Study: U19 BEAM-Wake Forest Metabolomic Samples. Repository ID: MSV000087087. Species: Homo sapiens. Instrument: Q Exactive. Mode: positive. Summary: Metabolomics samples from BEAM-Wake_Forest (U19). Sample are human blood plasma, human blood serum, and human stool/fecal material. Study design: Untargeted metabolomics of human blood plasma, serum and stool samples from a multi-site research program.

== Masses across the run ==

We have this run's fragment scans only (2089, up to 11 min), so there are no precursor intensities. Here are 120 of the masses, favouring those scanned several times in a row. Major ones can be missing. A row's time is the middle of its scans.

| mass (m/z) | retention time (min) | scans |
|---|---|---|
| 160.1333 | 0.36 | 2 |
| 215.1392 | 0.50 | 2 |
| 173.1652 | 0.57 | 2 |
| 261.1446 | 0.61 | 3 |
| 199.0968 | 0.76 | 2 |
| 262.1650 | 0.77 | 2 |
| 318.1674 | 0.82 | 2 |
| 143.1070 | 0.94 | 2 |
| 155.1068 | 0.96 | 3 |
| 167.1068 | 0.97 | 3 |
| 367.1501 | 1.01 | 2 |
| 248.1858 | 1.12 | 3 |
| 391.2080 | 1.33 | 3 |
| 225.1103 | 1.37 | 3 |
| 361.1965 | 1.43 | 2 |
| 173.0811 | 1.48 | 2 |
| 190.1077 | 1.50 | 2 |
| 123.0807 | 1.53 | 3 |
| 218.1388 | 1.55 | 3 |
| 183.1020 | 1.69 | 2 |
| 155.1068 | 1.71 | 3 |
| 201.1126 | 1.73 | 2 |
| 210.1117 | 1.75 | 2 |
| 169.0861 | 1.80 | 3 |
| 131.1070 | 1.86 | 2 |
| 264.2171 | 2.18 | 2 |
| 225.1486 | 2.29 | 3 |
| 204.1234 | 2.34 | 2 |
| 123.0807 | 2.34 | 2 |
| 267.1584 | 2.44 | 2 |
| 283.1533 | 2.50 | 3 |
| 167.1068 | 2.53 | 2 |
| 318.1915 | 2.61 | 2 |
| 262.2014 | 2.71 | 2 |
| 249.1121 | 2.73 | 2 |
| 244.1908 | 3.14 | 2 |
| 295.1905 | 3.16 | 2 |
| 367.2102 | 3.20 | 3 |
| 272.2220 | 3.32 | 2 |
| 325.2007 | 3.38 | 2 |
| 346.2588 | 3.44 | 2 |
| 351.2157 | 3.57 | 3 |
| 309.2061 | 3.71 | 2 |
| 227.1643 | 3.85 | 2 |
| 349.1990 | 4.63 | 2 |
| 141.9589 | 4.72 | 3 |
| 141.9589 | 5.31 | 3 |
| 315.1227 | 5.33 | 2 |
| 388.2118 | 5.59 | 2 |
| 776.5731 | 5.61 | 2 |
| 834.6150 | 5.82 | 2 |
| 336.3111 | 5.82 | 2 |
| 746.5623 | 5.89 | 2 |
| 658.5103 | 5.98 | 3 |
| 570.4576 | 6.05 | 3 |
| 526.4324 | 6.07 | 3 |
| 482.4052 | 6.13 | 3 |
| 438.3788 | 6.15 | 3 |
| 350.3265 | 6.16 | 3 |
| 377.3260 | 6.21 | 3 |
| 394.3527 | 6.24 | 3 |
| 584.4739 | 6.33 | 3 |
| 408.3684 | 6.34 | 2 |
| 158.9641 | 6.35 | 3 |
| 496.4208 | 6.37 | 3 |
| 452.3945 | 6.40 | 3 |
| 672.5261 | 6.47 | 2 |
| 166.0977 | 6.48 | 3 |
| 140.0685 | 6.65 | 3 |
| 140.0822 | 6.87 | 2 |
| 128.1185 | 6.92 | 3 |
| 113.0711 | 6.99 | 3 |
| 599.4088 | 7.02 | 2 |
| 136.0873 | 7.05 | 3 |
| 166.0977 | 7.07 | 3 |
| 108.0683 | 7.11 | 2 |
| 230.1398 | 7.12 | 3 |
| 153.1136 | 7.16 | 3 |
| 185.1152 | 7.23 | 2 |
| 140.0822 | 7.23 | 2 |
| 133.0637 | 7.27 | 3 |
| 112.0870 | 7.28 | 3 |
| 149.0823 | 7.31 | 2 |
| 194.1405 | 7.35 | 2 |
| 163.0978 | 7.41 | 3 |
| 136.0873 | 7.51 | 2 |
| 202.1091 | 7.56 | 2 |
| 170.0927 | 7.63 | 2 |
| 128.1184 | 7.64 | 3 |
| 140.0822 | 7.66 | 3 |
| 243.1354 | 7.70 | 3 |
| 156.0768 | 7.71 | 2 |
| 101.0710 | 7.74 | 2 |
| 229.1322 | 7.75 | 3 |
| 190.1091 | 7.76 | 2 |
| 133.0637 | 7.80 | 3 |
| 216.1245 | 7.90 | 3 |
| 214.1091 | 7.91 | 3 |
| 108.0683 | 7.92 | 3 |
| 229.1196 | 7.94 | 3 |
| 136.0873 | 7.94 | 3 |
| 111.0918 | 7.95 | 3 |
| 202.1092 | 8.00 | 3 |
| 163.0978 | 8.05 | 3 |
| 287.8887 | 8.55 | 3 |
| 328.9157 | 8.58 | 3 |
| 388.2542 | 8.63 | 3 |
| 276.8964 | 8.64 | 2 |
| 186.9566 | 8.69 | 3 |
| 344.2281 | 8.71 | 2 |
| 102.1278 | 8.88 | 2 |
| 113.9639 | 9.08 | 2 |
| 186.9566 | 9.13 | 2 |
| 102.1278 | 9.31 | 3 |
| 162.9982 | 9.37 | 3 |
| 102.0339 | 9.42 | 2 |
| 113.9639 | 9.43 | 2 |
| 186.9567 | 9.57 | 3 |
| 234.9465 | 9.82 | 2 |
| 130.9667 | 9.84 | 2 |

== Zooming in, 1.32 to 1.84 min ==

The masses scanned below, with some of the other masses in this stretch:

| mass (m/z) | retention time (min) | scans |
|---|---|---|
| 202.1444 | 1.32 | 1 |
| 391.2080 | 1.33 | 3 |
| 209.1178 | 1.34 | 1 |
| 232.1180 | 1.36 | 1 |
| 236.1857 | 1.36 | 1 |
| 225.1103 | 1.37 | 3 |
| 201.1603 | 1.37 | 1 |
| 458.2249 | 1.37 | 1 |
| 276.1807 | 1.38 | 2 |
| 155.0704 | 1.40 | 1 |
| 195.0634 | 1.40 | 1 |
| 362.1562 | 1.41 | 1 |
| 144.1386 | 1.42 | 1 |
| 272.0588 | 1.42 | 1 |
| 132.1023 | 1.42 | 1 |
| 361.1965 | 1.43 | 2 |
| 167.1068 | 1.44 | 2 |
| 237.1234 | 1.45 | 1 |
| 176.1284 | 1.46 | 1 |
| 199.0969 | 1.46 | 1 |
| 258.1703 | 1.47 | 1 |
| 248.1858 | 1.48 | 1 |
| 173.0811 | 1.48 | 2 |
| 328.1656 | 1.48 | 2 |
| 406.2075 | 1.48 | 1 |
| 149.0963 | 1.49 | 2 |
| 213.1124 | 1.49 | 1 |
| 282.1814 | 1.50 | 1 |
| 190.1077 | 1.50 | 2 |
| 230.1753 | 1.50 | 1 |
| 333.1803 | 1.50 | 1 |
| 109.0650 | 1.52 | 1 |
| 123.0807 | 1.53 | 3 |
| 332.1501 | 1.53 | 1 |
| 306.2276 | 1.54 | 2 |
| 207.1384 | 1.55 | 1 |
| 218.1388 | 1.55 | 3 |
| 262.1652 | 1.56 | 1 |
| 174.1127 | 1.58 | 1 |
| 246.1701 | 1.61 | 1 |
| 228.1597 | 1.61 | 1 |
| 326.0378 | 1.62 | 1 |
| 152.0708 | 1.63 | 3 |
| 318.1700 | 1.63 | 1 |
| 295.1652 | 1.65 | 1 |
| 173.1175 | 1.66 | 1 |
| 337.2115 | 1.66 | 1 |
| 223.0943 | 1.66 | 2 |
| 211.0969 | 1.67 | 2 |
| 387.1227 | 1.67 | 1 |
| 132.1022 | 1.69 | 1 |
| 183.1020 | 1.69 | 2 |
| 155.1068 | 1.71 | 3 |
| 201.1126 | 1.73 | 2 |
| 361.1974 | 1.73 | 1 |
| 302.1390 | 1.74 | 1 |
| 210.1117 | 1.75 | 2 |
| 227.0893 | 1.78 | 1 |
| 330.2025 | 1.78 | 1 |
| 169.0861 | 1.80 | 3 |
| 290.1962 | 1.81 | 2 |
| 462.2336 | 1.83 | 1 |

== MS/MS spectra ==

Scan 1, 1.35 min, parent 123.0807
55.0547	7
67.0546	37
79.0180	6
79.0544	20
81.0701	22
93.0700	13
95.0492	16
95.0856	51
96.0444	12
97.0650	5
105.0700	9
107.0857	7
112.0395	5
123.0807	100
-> Ion formula C8H11O+; adduct and structure open. Possibly formed in the source. Confidence 1.00.
Peak formulas, by exact mass: 55.0547: C4H7+ | 67.0546: C5H7+ | 79.0180: C5H3O+ | 79.0544: C6H7+ | 81.0701: C6H9+ | 93.0700: C7H9+ | 95.0492: C6H7O+ | 95.0856: C7H11+ | 97.0650: C6H9O+ | 105.0700: C8H9+ | 123.0807: precursor

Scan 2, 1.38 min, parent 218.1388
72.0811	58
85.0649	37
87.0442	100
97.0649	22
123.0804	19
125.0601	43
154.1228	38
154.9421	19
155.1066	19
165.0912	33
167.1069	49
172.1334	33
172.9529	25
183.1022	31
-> Ion formula C10H20NO4+; adduct and structure open. Confidence 1.00.
Peak formulas, by exact mass: 72.0811: C4H10N+ | 85.0649: C5H9O+ | 87.0442: C4H7O2+ | 97.0649: C6H9O+ | 123.0804: C8H11O+ | 125.0601: C7H9O2+ | 154.1228: C9H16NO+ | 155.1066: C9H15O2+ | 165.0912: C10H13O2+ | 172.1334: C9H18NO2+ | 183.1022: C10H15O3+

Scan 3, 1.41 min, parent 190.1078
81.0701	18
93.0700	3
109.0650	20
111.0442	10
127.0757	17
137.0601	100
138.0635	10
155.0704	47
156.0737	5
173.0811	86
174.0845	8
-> Likely formula C8H12O4 ([M+NH4]+, ion C8H16NO4+). Confidence 0.96.
Peak formulas, by exact mass: 81.0701: C6H9+ | 109.0650: C7H9O+ | 111.0442: C6H7O2+ | 127.0757: C7H11O2+ | 137.0601: C8H9O2+ | 155.0704: C8H11O3+ | 173.0811: C8H13O4+

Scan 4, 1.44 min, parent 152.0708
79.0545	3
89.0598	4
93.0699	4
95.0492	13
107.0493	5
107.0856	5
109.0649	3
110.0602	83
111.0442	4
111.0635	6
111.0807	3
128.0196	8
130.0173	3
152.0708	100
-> C8H9NO2, [M+H]+: Acetaminophen or an isomer (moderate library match). CC(=O)Nc1ccc(O)cc1 The spectrum does not separate it from 3-Acetamidophenol (CC(=O)Nc1cccc(O)c1). Compound class: Benzenoids > Phenols.
Peak formulas, by exact mass: 110.0602: C6H8NO+ | 111.0442: C6H7O2+ | 152.0708: precursor

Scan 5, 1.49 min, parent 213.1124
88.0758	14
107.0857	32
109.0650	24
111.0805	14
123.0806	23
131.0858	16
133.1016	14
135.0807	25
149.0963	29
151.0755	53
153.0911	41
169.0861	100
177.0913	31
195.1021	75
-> Level 4: C11H17O4+.
Peak formulas, by exact mass: 107.0857: C8H11+ | 109.0650: C7H9O+ | 111.0805: C7H11O+ | 123.0806: C8H11O+ | 131.0858: C10H11+ | 133.1016: C10H13+ | 135.0807: C9H11O+ | 149.0963: C10H13O+ | 151.0755: C9H11O2+ | 153.0911: C9H13O2+ | 169.0861: C9H13O3+ | 177.0913: C11H13O2+ | 195.1021: C11H15O3+

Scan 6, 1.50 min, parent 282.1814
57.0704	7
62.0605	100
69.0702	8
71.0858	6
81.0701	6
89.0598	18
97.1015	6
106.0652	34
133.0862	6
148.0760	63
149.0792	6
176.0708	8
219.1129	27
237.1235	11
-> Likely formula C14H20N2O3 ([M+NH4]+, ion C14H24N3O3+). Confidence 0.72. Likely class: Benzene and substituted derivatives.
Peak formulas, by exact mass: 57.0704: C4H9+ | 62.0605: C2H8NO+ | 69.0702: C5H9+ | 71.0858: C5H11+ | 81.0701: C6H9+ | 97.1015: C7H13+ | 106.0652: C7H8N+ | 148.0760: C9H10NO+ | 219.1129: C12H15N2O2+ | 237.1235: C12H17N2O3+

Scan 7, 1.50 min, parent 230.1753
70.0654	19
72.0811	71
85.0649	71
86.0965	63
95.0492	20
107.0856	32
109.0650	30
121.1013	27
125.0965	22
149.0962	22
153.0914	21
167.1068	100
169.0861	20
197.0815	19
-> Ion formula C12H24NO3+; adduct and structure open. Confidence 1.00.
Peak formulas, by exact mass: 85.0649: C5H9O+ | 95.0492: C6H7O+ | 107.0856: C8H11+ | 109.0650: C7H9O+ | 121.1013: C9H13+ | 125.0965: C8H13O+ | 149.0962: C10H13O+ | 153.0914: C9H13O2+ | 167.1068: C10H15O2+

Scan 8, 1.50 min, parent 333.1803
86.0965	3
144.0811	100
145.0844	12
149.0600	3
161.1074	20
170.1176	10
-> Ion formula probably C18H25N2O4+. Confidence 0.65.
Peak formulas, by exact mass: 144.0811: C10H10N+ | 161.1074: C10H13N2+ | 170.1176: C9H16NO2+

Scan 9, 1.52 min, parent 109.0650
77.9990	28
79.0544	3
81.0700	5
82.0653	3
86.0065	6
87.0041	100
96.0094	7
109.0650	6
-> Ion formula C7H9O+; adduct and structure open. Possibly formed in the source. Some main peaks are unassigned, so the spectrum may be mixed.

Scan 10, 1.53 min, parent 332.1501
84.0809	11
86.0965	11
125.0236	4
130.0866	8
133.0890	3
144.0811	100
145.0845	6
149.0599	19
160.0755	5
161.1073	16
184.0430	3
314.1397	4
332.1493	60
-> Small ions: 161.1073 C10H13N2+, 144.0811 C10H10N+, 130.0866 C6H12NO2+, 86.0965 C5H12N+, 84.0809 C5H10N+. Formula: undetermined. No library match.

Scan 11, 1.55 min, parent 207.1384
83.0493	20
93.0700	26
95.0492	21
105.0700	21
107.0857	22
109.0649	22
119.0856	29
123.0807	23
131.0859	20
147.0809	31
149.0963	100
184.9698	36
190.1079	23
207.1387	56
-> Ion formula C13H19O2+; adduct and structure open. Confidence 1.00.
Peak formulas, by exact mass: 83.0493: C5H7O+ | 93.0700: C7H9+ | 95.0492: C6H7O+ | 105.0700: C8H9+ | 107.0857: C8H11+ | 109.0649: C7H9O+ | 119.0856: C9H11+ | 123.0807: C8H11O+ | 131.0859: C10H11+ | 147.0809: C10H11O+ | 149.0963: C10H13O+ | 207.1387: precursor

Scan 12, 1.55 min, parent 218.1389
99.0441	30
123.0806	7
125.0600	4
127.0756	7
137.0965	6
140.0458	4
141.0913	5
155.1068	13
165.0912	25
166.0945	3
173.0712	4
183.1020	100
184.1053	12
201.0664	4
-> Likely formula C10H16O4 ([M+NH4]+, ion C10H20NO4+). Confidence 0.99.
Possible structures for C10H16O4 [M+NH4]+ (probability): 6,9-dioxo-decanoic acid, CC(=O)CCC(=O)CCCCC(=O)O 0.18 | something else 0.82
Peak formulas, by exact mass: 99.0441: C5H7O2+ | 123.0806: C8H11O+ | 125.0600: C7H9O2+ | 127.0756: C7H11O2+ | 137.0965: C9H13O+ | 141.0913: C8H13O2+ | 155.1068: C9H15O2+ | 165.0912: C10H13O2+ | 183.1020: C10H15O3+

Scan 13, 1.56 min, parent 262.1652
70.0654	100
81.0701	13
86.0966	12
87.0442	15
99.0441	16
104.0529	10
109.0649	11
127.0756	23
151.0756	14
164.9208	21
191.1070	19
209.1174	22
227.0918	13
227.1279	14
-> Ion formula C12H24NO5+; adduct and structure open. Confidence 0.93.
Peak formulas, by exact mass: 81.0701: C6H9+ | 87.0442: C4H7O2+ | 99.0441: C5H7O2+ | 109.0649: C7H9O+ | 127.0756: C7H11O2+ | 151.0756: C9H11O2+ | 191.1070: C12H15O2+ | 209.1174: C12H17O3+ | 227.1279: C12H19O4+

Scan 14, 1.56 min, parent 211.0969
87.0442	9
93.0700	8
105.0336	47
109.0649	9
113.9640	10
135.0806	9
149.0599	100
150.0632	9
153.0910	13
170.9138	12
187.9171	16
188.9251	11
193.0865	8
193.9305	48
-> Ion formula C11H15O4+; adduct and structure open. Confidence 0.93.
Possible structures for C11H14O4 [M+H]+ (probability): 2-(2-Hydroxyethoxy)ethyl benzoate, O=C(OCCOCCO)c1ccccc1 0.21 | something else 0.79
Peak formulas, by exact mass: 87.0442: C4H7O2+ | 93.0700: C7H9+ | 105.0336: C7H5O+ | 109.0649: C7H9O+ | 135.0806: C9H11O+ | 149.0599: C9H9O2+ | 153.0910: C9H13O2+ | 193.0865: C11H13O3+

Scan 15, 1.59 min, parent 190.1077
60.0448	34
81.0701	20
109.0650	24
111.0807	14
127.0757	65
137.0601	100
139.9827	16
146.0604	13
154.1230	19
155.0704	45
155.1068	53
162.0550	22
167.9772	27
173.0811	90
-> Ion formula C8H16NO4+; adduct and structure open. Confidence 1.00.
Peak formulas, by exact mass: 81.0701: C6H9+ | 109.0650: C7H9O+ | 111.0807: C7H11O+ | 127.0757: C7H11O2+ | 137.0601: C8H9O2+ | 155.0704: C8H11O3+ | 173.0811: C8H13O4+

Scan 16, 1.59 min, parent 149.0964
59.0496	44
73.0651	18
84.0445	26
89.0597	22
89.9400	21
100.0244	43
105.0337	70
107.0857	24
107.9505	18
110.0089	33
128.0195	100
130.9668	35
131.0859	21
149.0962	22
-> Ion formula C10H13O+; adduct and structure open. Some main peaks are unassigned, so the spectrum may be mixed.

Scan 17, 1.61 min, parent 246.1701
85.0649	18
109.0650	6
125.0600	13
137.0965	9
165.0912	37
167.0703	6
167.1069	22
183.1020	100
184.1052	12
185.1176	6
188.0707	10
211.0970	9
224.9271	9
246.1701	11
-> Ion formula C12H24NO4+; adduct and structure open. Confidence 0.99.
Peak formulas, by exact mass: 85.0649: C5H9O+ | 109.0650: C7H9O+ | 125.0600: C7H9O2+ | 137.0965: C9H13O+ | 165.0912: C10H13O2+ | 167.1069: C10H15O2+ | 183.1020: C10H15O3+ | 185.1176: C10H17O3+ | 246.1701: precursor

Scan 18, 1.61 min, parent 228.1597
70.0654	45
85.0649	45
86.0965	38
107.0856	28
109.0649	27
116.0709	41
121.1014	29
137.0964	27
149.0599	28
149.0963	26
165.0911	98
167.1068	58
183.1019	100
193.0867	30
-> Ion formula C12H22NO3+; adduct and structure open. Confidence 0.91.
Peak formulas, by exact mass: 85.0649: C5H9O+ | 107.0856: C8H11+ | 109.0649: C7H9O+ | 121.1014: C9H13+ | 137.0964: C9H13O+ | 149.0963: C10H13O+ | 165.0911: C10H13O2+ | 167.1068: C10H15O2+ | 183.1019: C10H15O3+

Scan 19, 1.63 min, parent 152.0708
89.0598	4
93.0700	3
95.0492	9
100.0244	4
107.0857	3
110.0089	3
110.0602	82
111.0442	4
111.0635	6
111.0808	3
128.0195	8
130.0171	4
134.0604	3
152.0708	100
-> Acetaminophen, CC(=O)Nc1ccc(O)cc1; C8H9NO2, [M+H]+. No standard was run. Confidence 0.92. Likely class: Phenols.
Possible structures for C8H9NO2 [M+H]+ (probability): Acetaminophen, CC(=O)Nc1ccc(O)cc1 0.92 | something else 0.08
Peak formulas, by exact mass: 95.0492: C6H7O+ (*c1ccc(O)cc1) | 110.0602: C6H8NO+ | 111.0442: C6H7O2+ | 152.0708: precursor

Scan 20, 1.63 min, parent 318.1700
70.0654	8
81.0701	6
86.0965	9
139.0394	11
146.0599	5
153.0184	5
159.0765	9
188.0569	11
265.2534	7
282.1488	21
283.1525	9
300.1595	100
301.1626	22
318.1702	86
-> Ion formula C18H24NO4+; adduct and structure open. Confidence 0.97.
Peak formulas, by exact mass: 70.0654: C4H8N+ | 81.0701: C6H9+ | 86.0965: C5H12N+ | 139.0394: C7H7O3+ | 146.0599: C9H8NO+ | 153.0184: C7H5O4+ | 282.1488: C18H20NO2+ | 300.1595: C18H22NO3+ | 318.1702: precursor

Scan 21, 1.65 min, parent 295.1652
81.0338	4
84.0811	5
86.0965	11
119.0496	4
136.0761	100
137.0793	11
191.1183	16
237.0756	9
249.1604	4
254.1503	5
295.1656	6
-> Level 3: C15H22N2O4 | [M+H]+ | H-Tyr-Leu-OH or isomer | CC(C)CC(NC(=O)C(N)Cc1ccc(O)cc1)C(=O)O Ambiguous: H-Tyr-Ile-OH (CCC(C)C(NC(=O)C(N)Cc1ccc(O)cc1)C(=O)O) fits too. (Carboxylic acids and derivatives).
Peak formulas, by exact mass: 84.0811: C5H10N+ | 86.0965: C5H12N+ | 119.0496: C8H7O+ | 136.0761: C8H10NO+ | 249.1604: C14H21N2O2+ | 295.1656: precursor

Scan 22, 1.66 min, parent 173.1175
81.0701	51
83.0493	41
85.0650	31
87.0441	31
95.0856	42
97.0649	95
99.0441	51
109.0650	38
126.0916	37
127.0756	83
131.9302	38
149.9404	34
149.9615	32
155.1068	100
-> Mass differences fit H2O to 155.1068, C2H6O to 127.0756. Small ions: 155.1068 C9H15O2+, 127.0756 C7H11O2+, 126.0916 C7H12NO+, 99.0441 C5H7O2+, 97.0649 C6H9O+, 95.0856 C7H11+, 87.0441 C4H7O2+, 85.0650 C5H9O+, 83.0493 C5H7O+, 81.0701 C6H9+. Formula: undetermined. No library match.

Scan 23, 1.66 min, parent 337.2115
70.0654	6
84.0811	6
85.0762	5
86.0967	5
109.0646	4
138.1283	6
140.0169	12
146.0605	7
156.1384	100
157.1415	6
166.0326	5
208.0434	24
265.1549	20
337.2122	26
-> Small ions: 156.1384 C9H18NO+, 138.1283 C9H16N+, 84.0811 C5H10N+, 70.0654 C4H8N+. Formula: undetermined. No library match.

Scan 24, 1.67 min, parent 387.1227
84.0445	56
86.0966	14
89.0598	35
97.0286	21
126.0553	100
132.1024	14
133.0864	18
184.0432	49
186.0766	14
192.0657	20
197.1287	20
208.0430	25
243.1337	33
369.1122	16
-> Likely formula C16H22N2O7S ([M+H]+, ion C16H23N2O7S+). Confidence 0.95.
Peak formulas, by exact mass: 84.0445: C4H6NO+ | 86.0966: C5H12N+ | 89.0598: C4H9O2+ | 97.0286: C5H5O2+ | 126.0553: C6H8NO2+ | 132.1024: C6H14NO2+ | 133.0864: C6H13O3+ | 184.0432: C8H10NO2S+ | 186.0766: C8H12NO4+ | 192.0657: C10H10NO3+ | 197.1287: C10H17N2O2+ | 208.0430: C10H10NO2S+ | 243.1337: C11H19N2O4+ | 369.1122: C16H21N2O6S+

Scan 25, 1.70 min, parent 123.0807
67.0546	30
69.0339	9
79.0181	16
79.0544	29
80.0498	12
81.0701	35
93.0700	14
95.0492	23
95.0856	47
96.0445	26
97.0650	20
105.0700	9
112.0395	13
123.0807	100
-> Ion formula C8H11O+; adduct and structure open. Possibly formed in the source. Confidence 1.00.
Peak formulas, by exact mass: 67.0546: C5H7+ | 69.0339: C4H5O+ | 79.0181: C5H3O+ | 79.0544: C6H7+ | 81.0701: C6H9+ | 93.0700: C7H9+ | 95.0492: C6H7O+ | 95.0856: C7H11+ | 97.0650: C6H9O+ | 105.0700: C8H9+ | 123.0807: precursor

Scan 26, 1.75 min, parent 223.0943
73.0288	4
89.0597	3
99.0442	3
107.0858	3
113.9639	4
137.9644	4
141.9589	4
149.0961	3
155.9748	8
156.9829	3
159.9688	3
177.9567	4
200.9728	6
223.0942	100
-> Small ions: 107.0858 C8H11+, 99.0442 C5H7O2+, 89.0597 C4H9O2+, 73.0288 C3H5O2+. Formula: undetermined. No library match.

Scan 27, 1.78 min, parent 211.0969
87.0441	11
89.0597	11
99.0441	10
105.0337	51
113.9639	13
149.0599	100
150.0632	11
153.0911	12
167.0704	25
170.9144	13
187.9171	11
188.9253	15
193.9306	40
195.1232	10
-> Ion formula C11H15O4+; adduct and structure open. Confidence 0.93.
Possible structures for C11H14O4 [M+H]+ (probability): 2-(2-Hydroxyethoxy)ethyl benzoate, O=C(OCCOCCO)c1ccccc1 0.21 | something else 0.79
Peak formulas, by exact mass: 87.0441: C4H7O2+ | 89.0597: C4H9O2+ | 99.0441: C5H7O2+ | 105.0337: C7H5O+ | 149.0599: C9H9O2+ | 153.0911: C9H13O2+ | 167.0704: C9H11O3+

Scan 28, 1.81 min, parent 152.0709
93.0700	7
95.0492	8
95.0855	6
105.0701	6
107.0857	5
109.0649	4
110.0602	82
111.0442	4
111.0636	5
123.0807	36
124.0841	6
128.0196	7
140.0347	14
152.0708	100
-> Likely formula C8H9NO2 ([M+H]+, ion C8H10NO2+). Confidence 0.94.
Possible structures for C8H9NO2 [M+H]+ (probability): Acetaminophen, CC(=O)Nc1ccc(O)cc1 0.25 | something else 0.75
Peak formulas, by exact mass: 93.0700: C7H9+ | 95.0492: C6H7O+ | 109.0649: C7H9O+ | 110.0602: C6H8NO+ | 111.0442: C6H7O2+ | 152.0708: precursor

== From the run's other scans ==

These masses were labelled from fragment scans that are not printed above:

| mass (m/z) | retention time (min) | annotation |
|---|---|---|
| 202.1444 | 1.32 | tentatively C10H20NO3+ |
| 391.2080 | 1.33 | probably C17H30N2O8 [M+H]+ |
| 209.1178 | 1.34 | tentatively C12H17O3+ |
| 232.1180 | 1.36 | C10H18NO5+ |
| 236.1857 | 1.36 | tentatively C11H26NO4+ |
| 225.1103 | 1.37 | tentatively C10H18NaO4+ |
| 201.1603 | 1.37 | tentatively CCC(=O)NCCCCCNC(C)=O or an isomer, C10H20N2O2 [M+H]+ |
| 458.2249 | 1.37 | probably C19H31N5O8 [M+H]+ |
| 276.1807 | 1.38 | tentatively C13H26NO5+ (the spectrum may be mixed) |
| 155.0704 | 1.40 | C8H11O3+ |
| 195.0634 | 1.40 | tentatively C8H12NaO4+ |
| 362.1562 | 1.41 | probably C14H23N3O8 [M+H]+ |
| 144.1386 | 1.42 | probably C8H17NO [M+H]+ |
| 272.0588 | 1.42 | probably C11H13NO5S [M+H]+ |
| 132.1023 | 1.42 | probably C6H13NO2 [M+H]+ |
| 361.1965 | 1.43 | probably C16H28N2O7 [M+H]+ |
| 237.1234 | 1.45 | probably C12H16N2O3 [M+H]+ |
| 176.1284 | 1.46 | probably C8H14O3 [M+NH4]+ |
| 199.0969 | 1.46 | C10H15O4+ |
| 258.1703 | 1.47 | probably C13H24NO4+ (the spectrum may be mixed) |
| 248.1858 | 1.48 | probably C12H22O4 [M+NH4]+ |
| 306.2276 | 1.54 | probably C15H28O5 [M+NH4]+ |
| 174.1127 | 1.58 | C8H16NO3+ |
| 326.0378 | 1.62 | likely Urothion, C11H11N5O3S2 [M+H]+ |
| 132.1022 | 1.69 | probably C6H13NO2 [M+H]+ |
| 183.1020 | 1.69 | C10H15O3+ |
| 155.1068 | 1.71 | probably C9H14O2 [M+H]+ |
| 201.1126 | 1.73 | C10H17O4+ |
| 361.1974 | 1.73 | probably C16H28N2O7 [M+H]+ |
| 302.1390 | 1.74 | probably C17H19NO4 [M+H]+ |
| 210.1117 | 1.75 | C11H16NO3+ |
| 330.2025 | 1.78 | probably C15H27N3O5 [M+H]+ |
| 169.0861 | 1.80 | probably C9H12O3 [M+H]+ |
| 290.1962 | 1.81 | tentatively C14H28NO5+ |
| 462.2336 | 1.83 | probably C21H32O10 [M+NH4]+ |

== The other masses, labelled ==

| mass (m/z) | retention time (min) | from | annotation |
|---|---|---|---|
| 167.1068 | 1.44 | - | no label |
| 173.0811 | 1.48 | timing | probably [M+H]+ of the molecule that gives 190.1077 (C8H12O4) |
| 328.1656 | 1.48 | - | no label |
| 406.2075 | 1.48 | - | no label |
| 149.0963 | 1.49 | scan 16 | probably C10H13O+ (the spectrum may be mixed) |
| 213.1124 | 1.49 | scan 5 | C11H17O4+ |
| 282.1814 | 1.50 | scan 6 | probably C14H20N2O3 [M+NH4]+ |
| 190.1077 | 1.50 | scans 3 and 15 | probably C8H12O4 [M+NH4]+ |
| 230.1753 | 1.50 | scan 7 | C12H24NO3+ |
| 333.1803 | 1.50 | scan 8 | tentatively C18H25N2O4+ |
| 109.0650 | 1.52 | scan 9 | probably C7H9O+ (the spectrum may be mixed) |
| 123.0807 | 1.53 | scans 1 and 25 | C8H11O+ |
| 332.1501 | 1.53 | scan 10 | no label |
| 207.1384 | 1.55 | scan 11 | C13H19O2+ |
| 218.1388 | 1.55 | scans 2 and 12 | probably C10H16O4 [M+NH4]+ |
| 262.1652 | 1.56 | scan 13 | C12H24NO5+ |
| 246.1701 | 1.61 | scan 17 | C12H24NO4+ |
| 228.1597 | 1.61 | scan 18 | C12H22NO3+ |
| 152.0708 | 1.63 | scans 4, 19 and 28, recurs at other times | Acetaminophen, C8H9NO2 [M+H]+ (perhaps background, or a peak's tail) |
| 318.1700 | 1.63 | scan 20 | C18H24NO4+ |
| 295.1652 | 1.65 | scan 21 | tentatively H-Tyr-Leu-OH or an isomer, C15H22N2O4 [M+H]+ |
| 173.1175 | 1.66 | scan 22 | no label |
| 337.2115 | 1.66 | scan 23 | no label |
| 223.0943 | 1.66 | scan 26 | no label |
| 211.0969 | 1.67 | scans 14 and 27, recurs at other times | C11H15O4+ (perhaps background, or a peak's tail) |
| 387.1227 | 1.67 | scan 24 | probably C16H22N2O7S [M+H]+ |
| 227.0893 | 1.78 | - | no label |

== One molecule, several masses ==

- At 1.50 min, 2 masses probably come from one molecule, C8H12O4: 190.1077 [M+NH4]+ and 173.0811 [M+H]+.